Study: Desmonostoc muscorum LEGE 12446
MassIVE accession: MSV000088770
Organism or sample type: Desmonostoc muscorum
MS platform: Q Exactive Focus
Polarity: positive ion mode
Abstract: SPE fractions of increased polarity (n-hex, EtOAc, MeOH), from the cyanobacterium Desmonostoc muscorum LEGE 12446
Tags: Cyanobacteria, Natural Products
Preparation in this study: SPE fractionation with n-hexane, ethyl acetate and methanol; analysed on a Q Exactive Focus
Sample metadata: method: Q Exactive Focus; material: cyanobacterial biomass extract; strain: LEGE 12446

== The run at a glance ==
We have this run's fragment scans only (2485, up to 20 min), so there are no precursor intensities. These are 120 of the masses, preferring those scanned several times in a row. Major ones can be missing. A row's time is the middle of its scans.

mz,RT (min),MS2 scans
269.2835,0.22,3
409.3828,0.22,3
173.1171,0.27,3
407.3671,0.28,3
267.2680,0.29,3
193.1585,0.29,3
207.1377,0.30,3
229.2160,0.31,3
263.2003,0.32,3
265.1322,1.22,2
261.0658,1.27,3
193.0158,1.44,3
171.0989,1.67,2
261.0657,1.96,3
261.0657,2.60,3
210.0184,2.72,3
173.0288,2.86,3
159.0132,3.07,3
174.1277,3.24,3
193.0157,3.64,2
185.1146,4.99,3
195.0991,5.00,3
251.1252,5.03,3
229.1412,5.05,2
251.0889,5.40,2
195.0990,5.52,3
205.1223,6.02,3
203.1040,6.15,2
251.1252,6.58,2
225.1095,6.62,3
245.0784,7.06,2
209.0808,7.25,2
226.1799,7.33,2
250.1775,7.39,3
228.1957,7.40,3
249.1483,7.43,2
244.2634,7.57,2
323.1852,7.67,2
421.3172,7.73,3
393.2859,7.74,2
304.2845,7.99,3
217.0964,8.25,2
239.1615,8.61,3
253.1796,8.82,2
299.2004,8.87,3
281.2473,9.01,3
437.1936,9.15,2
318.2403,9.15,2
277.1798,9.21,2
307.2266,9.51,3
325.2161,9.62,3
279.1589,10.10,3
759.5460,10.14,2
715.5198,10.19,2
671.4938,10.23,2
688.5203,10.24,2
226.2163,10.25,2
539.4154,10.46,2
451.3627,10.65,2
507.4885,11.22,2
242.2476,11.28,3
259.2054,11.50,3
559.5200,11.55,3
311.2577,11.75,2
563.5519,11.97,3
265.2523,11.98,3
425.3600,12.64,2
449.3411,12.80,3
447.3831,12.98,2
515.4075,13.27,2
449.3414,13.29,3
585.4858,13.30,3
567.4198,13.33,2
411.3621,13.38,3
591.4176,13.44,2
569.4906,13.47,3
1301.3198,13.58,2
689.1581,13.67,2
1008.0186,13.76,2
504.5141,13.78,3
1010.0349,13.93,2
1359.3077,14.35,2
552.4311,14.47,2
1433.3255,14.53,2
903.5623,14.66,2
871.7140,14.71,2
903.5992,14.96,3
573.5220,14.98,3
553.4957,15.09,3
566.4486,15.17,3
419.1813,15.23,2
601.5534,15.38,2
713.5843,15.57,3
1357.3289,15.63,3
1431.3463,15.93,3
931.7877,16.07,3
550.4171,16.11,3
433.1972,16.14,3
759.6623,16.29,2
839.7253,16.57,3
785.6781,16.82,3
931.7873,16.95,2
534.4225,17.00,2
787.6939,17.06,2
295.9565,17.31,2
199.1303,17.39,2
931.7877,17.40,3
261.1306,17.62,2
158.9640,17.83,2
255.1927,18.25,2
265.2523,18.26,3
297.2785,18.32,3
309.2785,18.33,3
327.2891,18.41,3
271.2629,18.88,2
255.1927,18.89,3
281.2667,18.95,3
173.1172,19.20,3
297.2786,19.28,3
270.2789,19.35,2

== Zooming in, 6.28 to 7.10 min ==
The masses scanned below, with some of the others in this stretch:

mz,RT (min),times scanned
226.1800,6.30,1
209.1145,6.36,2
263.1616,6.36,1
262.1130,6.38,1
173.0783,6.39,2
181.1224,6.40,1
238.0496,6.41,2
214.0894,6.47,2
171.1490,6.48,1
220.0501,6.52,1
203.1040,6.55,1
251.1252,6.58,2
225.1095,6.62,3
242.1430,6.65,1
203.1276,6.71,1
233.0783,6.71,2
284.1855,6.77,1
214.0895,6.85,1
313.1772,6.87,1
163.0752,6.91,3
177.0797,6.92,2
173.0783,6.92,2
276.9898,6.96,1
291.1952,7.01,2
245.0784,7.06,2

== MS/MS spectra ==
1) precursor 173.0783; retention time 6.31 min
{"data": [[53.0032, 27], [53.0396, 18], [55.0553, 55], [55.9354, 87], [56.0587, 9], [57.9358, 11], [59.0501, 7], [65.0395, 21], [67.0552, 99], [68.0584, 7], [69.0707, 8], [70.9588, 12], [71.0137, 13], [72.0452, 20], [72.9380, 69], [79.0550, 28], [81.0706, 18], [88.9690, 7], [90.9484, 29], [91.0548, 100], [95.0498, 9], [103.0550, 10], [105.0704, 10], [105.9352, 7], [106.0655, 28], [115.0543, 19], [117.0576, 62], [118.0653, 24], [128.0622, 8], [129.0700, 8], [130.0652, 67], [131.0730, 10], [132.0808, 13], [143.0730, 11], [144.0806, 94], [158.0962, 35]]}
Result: Ion formula probably C6H14NaO4+. Some main peaks are unassigned, so the spectrum may be mixed.

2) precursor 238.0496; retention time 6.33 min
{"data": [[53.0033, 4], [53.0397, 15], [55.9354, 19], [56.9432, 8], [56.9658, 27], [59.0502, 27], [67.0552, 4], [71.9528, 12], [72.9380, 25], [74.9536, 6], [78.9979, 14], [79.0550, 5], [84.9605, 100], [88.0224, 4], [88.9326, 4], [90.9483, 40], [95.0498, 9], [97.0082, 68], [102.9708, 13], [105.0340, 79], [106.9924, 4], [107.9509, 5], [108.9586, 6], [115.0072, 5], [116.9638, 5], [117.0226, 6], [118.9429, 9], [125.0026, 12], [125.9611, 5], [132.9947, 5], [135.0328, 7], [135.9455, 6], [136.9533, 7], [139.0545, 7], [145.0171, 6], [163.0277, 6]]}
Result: Reads as inorganic or metal-containing ion. Estimated probability 0.80.

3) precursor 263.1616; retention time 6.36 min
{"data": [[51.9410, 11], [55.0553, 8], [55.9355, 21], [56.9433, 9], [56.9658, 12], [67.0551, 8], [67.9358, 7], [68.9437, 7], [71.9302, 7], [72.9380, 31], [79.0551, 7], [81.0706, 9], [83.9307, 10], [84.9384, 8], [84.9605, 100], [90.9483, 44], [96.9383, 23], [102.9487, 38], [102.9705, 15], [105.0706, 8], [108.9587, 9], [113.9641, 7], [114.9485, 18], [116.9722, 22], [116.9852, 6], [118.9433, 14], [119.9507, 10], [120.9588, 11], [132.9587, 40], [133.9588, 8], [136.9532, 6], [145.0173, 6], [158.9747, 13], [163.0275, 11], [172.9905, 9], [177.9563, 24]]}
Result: Low-mass fragments fit 81.0706 C6H9+, 79.0551 C6H7+, 67.0551 C5H7+.

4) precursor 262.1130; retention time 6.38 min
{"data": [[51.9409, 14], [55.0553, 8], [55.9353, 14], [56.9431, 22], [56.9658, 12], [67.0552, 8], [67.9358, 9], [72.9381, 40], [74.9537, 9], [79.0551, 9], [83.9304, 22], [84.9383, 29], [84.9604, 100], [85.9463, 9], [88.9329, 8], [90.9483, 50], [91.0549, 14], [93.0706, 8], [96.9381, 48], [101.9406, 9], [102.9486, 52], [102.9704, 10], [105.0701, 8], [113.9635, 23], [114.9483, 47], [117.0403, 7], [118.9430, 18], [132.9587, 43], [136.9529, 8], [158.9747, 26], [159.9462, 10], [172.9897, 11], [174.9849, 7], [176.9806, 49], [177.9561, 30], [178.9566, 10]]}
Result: Low-mass fragments fit 93.0706 C7H9+, 91.0549 C7H7+, 79.0551 C6H7+.

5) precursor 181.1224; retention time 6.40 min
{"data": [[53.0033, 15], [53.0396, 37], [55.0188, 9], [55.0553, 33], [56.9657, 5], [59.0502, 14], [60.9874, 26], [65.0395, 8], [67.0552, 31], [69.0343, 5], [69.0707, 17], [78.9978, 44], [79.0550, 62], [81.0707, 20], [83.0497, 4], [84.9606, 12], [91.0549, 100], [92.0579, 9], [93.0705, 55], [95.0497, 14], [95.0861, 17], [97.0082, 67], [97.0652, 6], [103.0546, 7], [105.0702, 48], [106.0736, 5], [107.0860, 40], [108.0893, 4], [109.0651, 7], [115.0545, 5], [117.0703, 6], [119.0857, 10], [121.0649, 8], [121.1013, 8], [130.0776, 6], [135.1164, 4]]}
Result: Likely formula C11H16O2 ([M+H]+, ion C11H17O2+). Estimated probability 0.96.
Chance of each structure for C11H16O2 [M+H]+: 0.13 Dihydroactinidiolide, CC1(C)CCCC2(C)OC(=O)C=C12 | 0.06 5-methyl-6-[(1E,3E)-penta-1,3-dienyl]oxan-2-one, CC=CC=CC1OC(=O)CCC1C | 0.05 C=C(C)C1CC(=O)C2(C)OC2(C)C1 | 0.03 6,6,8-trimethyl-2-oxabicyclo[3.3.1]non-7-en-3-one, CC1=CC(C)(C)C2CC(=O)OC1C2 | 0.73 other
Annotated peaks: 53.0033: C3HO+ loss of C8H16O | 53.0396: C4H5+ loss of C7H12O2 | 55.0188: C3H3O+ loss of C8H14O | 55.0553: C4H7+ loss of C7H10O2 | 59.0502: C3H7O+ loss of C8H10O | 65.0395: C5H5+ loss of C6H12O2 | 67.0552: C5H7+ loss of C6H10O2 | 69.0343: C4H5O+ loss of C7H12O | 69.0707: C5H9+ loss of C6H8O2 | 79.0550: C6H7+ loss of C5H10O2 | 81.0707: C6H9+ loss of C5H8O2 | 91.0549: C7H7+ loss of C4H10O2 | 93.0705: C7H9+ loss of C4H8O2 | 95.0497: C6H7O+ loss of C5H10O | 95.0861: C7H11+ loss of C4H6O2 | 97.0652: C6H9O+ loss of C5H8O | 103.0546: C8H7+ | 105.0702: C8H9+ loss of C3H8O2 | 107.0860: C8H11+ loss of C3H6O2 | 109.0651: C7H9O+ loss of C4H8O | 115.0545: C9H7+ | 117.0703: C9H9+ | 119.0857: C9H11+ loss of C2H6O2 | 121.0649: C8H9O+ loss of C3H8O | 121.1013: C9H13+ loss of C2H4O2

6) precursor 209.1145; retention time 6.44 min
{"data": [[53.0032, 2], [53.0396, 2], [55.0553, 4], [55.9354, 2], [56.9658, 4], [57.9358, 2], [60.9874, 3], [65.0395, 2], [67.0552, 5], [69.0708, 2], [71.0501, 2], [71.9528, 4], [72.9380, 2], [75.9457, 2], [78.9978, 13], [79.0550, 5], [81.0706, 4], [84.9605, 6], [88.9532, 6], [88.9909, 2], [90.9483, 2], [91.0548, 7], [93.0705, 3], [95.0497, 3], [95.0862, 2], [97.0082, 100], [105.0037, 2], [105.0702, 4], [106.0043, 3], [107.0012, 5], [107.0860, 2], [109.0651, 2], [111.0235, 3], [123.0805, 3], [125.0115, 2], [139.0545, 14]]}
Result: Ion formula probably C10H18NaO3+. This spectrum alone may not be enough to confirm it. Some main peaks are unassigned, so the spectrum may be mixed.

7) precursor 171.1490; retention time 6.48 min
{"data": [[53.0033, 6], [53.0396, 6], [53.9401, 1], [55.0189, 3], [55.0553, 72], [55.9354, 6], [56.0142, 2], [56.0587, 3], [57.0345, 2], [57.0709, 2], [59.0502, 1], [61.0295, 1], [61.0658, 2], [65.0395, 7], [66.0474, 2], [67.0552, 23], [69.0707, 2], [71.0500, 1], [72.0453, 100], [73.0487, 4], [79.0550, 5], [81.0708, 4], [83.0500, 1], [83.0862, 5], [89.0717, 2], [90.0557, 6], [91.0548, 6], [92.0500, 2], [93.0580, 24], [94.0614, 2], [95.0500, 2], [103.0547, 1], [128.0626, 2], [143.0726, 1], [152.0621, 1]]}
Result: Likely formula C9H18N2O ([M+H]+, ion C9H19N2O+). Estimated probability 0.92.
Chance of each structure for C9H18N2O [M+H]+: 0.39 3-Cyclohexyl-1,1-dimethylurea, CN(C)C(=O)NC1CCCCC1 | 0.61 other
Annotated peaks: 53.0033: C3HO+ | 53.0396: C4H5+ loss of C5H14N2O | 55.0553: C4H7+ loss of C5H12N2O | 65.0395: C5H5+ | 67.0552: C5H7+ loss of C4H12N2O | 72.0453: C3H6NO+ loss of C6H13N | 79.0550: C6H7+ | 81.0708: C6H9+ loss of C3H10N2O | 83.0862: C6H11+ loss of C3H8N2O | 91.0548: C7H7+ | 93.0580: C6H7N+•

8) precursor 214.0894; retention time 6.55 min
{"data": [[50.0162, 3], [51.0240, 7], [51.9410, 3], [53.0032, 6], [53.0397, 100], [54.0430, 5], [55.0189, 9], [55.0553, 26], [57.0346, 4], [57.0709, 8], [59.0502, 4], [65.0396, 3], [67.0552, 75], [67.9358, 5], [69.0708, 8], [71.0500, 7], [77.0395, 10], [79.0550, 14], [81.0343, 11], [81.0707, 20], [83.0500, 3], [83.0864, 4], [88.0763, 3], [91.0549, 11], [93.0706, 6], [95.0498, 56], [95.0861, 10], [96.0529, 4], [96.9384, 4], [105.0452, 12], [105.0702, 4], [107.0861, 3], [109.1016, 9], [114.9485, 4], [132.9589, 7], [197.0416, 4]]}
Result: The ion is C10H16NO2S+. Estimated probability 0.98.
Annotated peaks: 51.0240: C4H3+ loss of C6H13NO2S | 53.0032: C3HO+ loss of C7H15NOS | 53.0397: C4H5+ loss of C6H11NO2S | 55.0189: C3H3O+ loss of C7H13NOS | 55.0553: C4H7+ loss of C6H9NO2S | 57.0346: C3H5O+ loss of C7H11NOS | 57.0709: C4H9+ loss of C6H7NO2S | 67.0552: C5H7+ loss of C5H9NO2S | 69.0708: C5H9+ loss of C5H7NO2S | 71.0500: C4H7O+ loss of C6H9NOS | 77.0395: C6H5+ loss of C4H11NO2S | 79.0550: C6H7+ loss of C4H9NO2S | 81.0343: C5H5O+ loss of C5H11NOS | 81.0707: C6H9+ loss of C4H7NO2S | 91.0549: C7H7+ loss of C3H9NO2S | 93.0706: C7H9+ loss of C3H7NO2S | 95.0498: C6H7O+ loss of C4H9NOS | 95.0861: C7H11+ loss of C3H5NO2S | 109.1016: C8H13+ loss of C2H3NO2S

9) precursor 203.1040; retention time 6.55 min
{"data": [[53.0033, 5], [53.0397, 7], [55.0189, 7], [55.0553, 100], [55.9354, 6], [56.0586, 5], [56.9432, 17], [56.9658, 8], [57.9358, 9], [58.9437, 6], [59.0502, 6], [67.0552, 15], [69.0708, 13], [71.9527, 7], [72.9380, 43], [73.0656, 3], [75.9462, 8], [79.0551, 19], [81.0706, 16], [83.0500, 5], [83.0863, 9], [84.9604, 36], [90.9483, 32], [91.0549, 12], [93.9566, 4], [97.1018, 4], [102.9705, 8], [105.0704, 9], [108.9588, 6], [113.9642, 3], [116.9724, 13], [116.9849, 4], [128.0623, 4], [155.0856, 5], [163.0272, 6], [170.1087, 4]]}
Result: The ion is C11H16NaO2+. This ion alone may not settle the call. Estimated probability 0.98.
Annotated peaks: 53.0033: C3HO+ loss of C8H15NaO | 53.0397: C4H5+ loss of C7H11NaO2 | 55.0189: C3H3O+ loss of C8H13NaO | 55.0553: C4H7+ loss of C7H9NaO2 | 59.0502: C3H7O+ loss of C8H9NaO | 67.0552: C5H7+ loss of C6H9NaO2 | 69.0708: C5H9+ loss of C6H7NaO2 | 79.0551: C6H7+ loss of C5H9NaO2 | 81.0706: C6H9+ loss of C5H7NaO2 | 83.0500: C5H7O+ loss of C6H9NaO | 83.0863: C6H11+ loss of C5H5NaO2 | 91.0549: C7H7+ loss of C4H9NaO2 | 105.0704: C8H9+ loss of C3H7NaO2

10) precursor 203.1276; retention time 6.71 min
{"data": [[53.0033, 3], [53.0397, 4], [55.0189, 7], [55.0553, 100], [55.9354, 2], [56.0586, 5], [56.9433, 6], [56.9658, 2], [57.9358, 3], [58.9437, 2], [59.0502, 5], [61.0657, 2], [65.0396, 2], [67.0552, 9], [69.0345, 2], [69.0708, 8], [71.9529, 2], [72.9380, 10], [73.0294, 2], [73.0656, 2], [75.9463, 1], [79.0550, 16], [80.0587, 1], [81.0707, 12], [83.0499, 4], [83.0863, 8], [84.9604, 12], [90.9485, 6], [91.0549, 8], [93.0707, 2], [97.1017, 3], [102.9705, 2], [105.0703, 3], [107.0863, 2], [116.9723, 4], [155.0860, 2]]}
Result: Likely formula C10H18O4 ([M+H]+, ion C10H19O4+). Estimated probability 0.95.
Chance of each structure for C10H18O4 [M+H]+: 0.49 COC(=O)CCCCCCCC(=O)O | 0.51 other
Annotated peaks: 55.0189: C3H3O+ loss of C7H16O3 | 55.0553: C4H7+ loss of C6H12O4 | 59.0502: C3H7O+ loss of C7H12O3 | 67.0552: C5H7+ loss of C5H12O4 | 69.0708: C5H9+ loss of C5H10O4 | 79.0550: C6H7+ | 81.0707: C6H9+ loss of C4H10O4 | 83.0499: C5H7O+ loss of C5H12O3 | 83.0863: C6H11+ loss of C4H8O4 | 91.0549: C7H7+

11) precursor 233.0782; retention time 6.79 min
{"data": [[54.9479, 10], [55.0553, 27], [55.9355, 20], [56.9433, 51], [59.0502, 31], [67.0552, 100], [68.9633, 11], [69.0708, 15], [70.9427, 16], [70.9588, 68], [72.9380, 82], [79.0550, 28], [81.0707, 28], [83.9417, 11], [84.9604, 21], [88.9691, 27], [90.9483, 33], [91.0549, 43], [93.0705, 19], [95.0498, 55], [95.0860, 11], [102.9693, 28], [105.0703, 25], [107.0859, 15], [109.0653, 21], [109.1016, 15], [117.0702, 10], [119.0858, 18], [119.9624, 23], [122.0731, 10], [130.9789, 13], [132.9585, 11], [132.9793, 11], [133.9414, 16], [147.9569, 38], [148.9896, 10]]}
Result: Likely formula C11H14O4 ([M+Na]+, ion C11H14NaO4+). Some main peaks are unassigned, so the spectrum may be mixed.

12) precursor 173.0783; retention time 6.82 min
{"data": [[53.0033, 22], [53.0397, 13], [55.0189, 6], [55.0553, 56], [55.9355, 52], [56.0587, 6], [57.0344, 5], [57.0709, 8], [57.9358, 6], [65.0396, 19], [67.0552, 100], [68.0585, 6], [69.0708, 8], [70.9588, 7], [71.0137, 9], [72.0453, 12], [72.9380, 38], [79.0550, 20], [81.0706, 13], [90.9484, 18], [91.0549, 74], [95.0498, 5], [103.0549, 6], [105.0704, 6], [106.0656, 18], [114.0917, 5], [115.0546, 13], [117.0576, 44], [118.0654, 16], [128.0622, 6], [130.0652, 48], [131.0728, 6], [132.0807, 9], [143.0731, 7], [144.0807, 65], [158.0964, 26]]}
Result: Ion formula probably C6H14NaO4+. Some main peaks are unassigned, so the spectrum may be mixed.

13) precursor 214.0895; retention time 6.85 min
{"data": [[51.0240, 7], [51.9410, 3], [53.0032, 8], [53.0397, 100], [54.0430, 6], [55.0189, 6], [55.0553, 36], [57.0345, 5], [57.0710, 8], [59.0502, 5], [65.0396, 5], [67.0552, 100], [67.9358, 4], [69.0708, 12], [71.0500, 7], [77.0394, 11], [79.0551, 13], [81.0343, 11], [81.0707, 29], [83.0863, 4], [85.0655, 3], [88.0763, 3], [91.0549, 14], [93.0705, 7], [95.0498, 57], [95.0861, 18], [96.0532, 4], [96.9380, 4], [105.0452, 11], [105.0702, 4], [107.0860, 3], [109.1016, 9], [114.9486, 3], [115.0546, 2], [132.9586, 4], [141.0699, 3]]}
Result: The ion is C10H16NO2S+. Estimated probability 0.98.
Annotated peaks: 51.0240: C4H3+ loss of C6H13NO2S | 53.0032: C3HO+ loss of C7H15NOS | 53.0397: C4H5+ loss of C6H11NO2S | 55.0189: C3H3O+ loss of C7H13NOS | 55.0553: C4H7+ loss of C6H9NO2S | 57.0345: C3H5O+ loss of C7H11NOS | 57.0710: C4H9+ loss of C6H7NO2S | 59.0502: C3H7O+ loss of C7H9NOS | 65.0396: C5H5+ loss of C5H11NO2S | 67.0552: C5H7+ loss of C5H9NO2S | 69.0708: C5H9+ loss of C5H7NO2S | 71.0500: C4H7O+ loss of C6H9NOS | 77.0394: C6H5+ loss of C4H11NO2S | 79.0551: C6H7+ loss of C4H9NO2S | 81.0343: C5H5O+ loss of C5H11NOS | 81.0707: C6H9+ loss of C4H7NO2S | 83.0863: C6H11+ loss of C4H5NO2S | 91.0549: C7H7+ loss of C3H9NO2S | 93.0705: C7H9+ loss of C3H7NO2S | 95.0498: C6H7O+ loss of C4H9NOS | 95.0861: C7H11+ loss of C3H5NO2S | 109.1016: C8H13+ loss of C2H3NO2S

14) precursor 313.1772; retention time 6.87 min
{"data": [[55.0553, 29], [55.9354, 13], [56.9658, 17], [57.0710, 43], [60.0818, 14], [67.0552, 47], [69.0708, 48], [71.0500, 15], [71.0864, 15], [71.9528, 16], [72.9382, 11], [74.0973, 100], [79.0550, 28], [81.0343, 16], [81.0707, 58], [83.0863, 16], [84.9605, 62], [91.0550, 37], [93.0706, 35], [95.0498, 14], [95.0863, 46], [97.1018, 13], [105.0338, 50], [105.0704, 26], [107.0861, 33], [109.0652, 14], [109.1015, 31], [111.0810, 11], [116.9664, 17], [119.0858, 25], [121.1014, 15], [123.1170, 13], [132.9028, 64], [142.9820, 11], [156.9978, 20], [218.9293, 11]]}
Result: The ion is C18H26NaO3+. This ion alone may not settle the call. Estimated probability 0.96.
Annotated peaks: 55.0553: C4H7+ | 57.0710: C4H9+ | 67.0552: C5H7+ | 69.0708: C5H9+ | 71.0500: C4H7O+ | 71.0864: C5H11+ | 79.0550: C6H7+ | 81.0343: C5H5O+ | 81.0707: C6H9+ | 83.0863: C6H11+ | 91.0550: C7H7+ | 93.0706: C7H9+ | 95.0498: C6H7O+ | 95.0863: C7H11+ | 97.1018: C7H13+ | 105.0338: C7H5O+ | 105.0704: C8H9+ | 107.0861: C8H11+ | 109.0652: C7H9O+ | 109.1015: C8H13+ | 111.0810: C7H11O+ | 119.0858: C9H11+ loss of C9H15NaO3 | 121.1014: C9H13+ loss of C9H13NaO3 | 123.1170: C9H15+ loss of C9H11NaO3

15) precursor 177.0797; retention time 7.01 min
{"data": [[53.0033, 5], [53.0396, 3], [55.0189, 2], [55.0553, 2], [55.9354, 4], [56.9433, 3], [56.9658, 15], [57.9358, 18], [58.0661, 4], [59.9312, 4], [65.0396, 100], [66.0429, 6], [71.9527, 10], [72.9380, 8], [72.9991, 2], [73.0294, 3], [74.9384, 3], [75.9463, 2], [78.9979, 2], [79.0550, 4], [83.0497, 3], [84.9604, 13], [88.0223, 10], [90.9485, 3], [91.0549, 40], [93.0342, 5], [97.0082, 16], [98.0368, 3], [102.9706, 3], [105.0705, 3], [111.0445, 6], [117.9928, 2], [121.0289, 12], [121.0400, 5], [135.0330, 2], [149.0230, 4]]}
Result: Low-mass fragments fit 111.0445 C6H7O2+.

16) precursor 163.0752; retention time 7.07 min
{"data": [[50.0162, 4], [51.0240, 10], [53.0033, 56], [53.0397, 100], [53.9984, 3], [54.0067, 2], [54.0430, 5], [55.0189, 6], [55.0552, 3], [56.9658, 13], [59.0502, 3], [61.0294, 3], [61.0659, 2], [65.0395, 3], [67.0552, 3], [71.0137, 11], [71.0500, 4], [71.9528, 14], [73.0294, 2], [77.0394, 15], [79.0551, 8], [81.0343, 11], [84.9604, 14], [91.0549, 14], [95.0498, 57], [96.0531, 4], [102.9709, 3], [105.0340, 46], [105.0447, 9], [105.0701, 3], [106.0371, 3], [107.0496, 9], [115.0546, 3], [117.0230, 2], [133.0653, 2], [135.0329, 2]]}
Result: Likely formula C10H10O2 ([M+H]+, ion C10H11O2+). Estimated probability 0.73.
Chance of each structure for C10H10O2 [M+H]+: 0.09 Allyl benzoate, C=CCOC(=O)c1ccccc1 | 0.06 2-(oxiran-2-yl)-1-phenylethanone, O=C(CC1CO1)c1ccccc1 | 0.85 other
Annotated peaks: 51.0240: C4H3+ loss of C6H8O2 | 53.0033: C3HO+ loss of C7H10O | 53.0397: C4H5+ loss of C6H6O2 | 55.0189: C3H3O+ loss of C7H8O | 71.0137: C3H3O2+ loss of C7H8 | 77.0394: C6H5+ loss of C4H6O2 | 79.0551: C6H7+ loss of C4H4O2 | 81.0343: C5H5O+ loss of C5H6O | 91.0549: C7H7+ loss of C3H4O2 | 95.0498: C6H7O+ loss of C4H4O | 105.0340: C7H5O+ loss of C3H6O | 107.0496: C7H7O+ loss of C3H4O

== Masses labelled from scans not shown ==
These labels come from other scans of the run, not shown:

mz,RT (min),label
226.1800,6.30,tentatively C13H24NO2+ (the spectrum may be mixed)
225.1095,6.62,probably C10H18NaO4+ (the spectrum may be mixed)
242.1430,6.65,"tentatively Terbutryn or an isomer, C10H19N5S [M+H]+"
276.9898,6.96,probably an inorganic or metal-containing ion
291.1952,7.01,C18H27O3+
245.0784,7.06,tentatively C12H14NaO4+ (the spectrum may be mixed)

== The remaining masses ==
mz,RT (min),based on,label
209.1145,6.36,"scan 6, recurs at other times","tentatively C10H18NaO3+ (the spectrum may be mixed) (perhaps background, or a peak's tail)"
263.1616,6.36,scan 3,no label
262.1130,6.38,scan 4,no label
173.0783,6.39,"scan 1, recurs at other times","tentatively C6H14NaO4+ (the spectrum may be mixed) (perhaps background, or a peak's tail)"
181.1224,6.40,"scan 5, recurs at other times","probably C11H16O2 [M+H]+ (perhaps background, or a peak's tail)"
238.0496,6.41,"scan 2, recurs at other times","probably an inorganic or metal-containing ion (perhaps background, or a peak's tail)"
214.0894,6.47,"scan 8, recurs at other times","C10H16NO2S+ (perhaps background, or a peak's tail)"
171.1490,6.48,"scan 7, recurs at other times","probably C9H18N2O [M+H]+ (perhaps background, or a peak's tail)"
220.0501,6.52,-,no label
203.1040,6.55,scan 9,probably C11H16NaO2+
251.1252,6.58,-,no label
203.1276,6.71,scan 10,probably C10H18O4 [M+H]+
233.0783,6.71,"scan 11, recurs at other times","probably C11H14O4 [M+Na]+ (the spectrum may be mixed) (perhaps background, or a peak's tail)"
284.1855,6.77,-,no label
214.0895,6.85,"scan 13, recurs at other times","C10H16NO2S+ (perhaps background, or a peak's tail)"
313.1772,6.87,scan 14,probably C18H26NaO3+
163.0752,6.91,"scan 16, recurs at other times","probably C10H10O2 [M+H]+ (perhaps background, or a peak's tail)"
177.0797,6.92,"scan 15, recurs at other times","no label (perhaps background, or a peak's tail)"
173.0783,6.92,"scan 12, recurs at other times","tentatively C6H14NaO4+ (the spectrum may be mixed) (perhaps background, or a peak's tail)"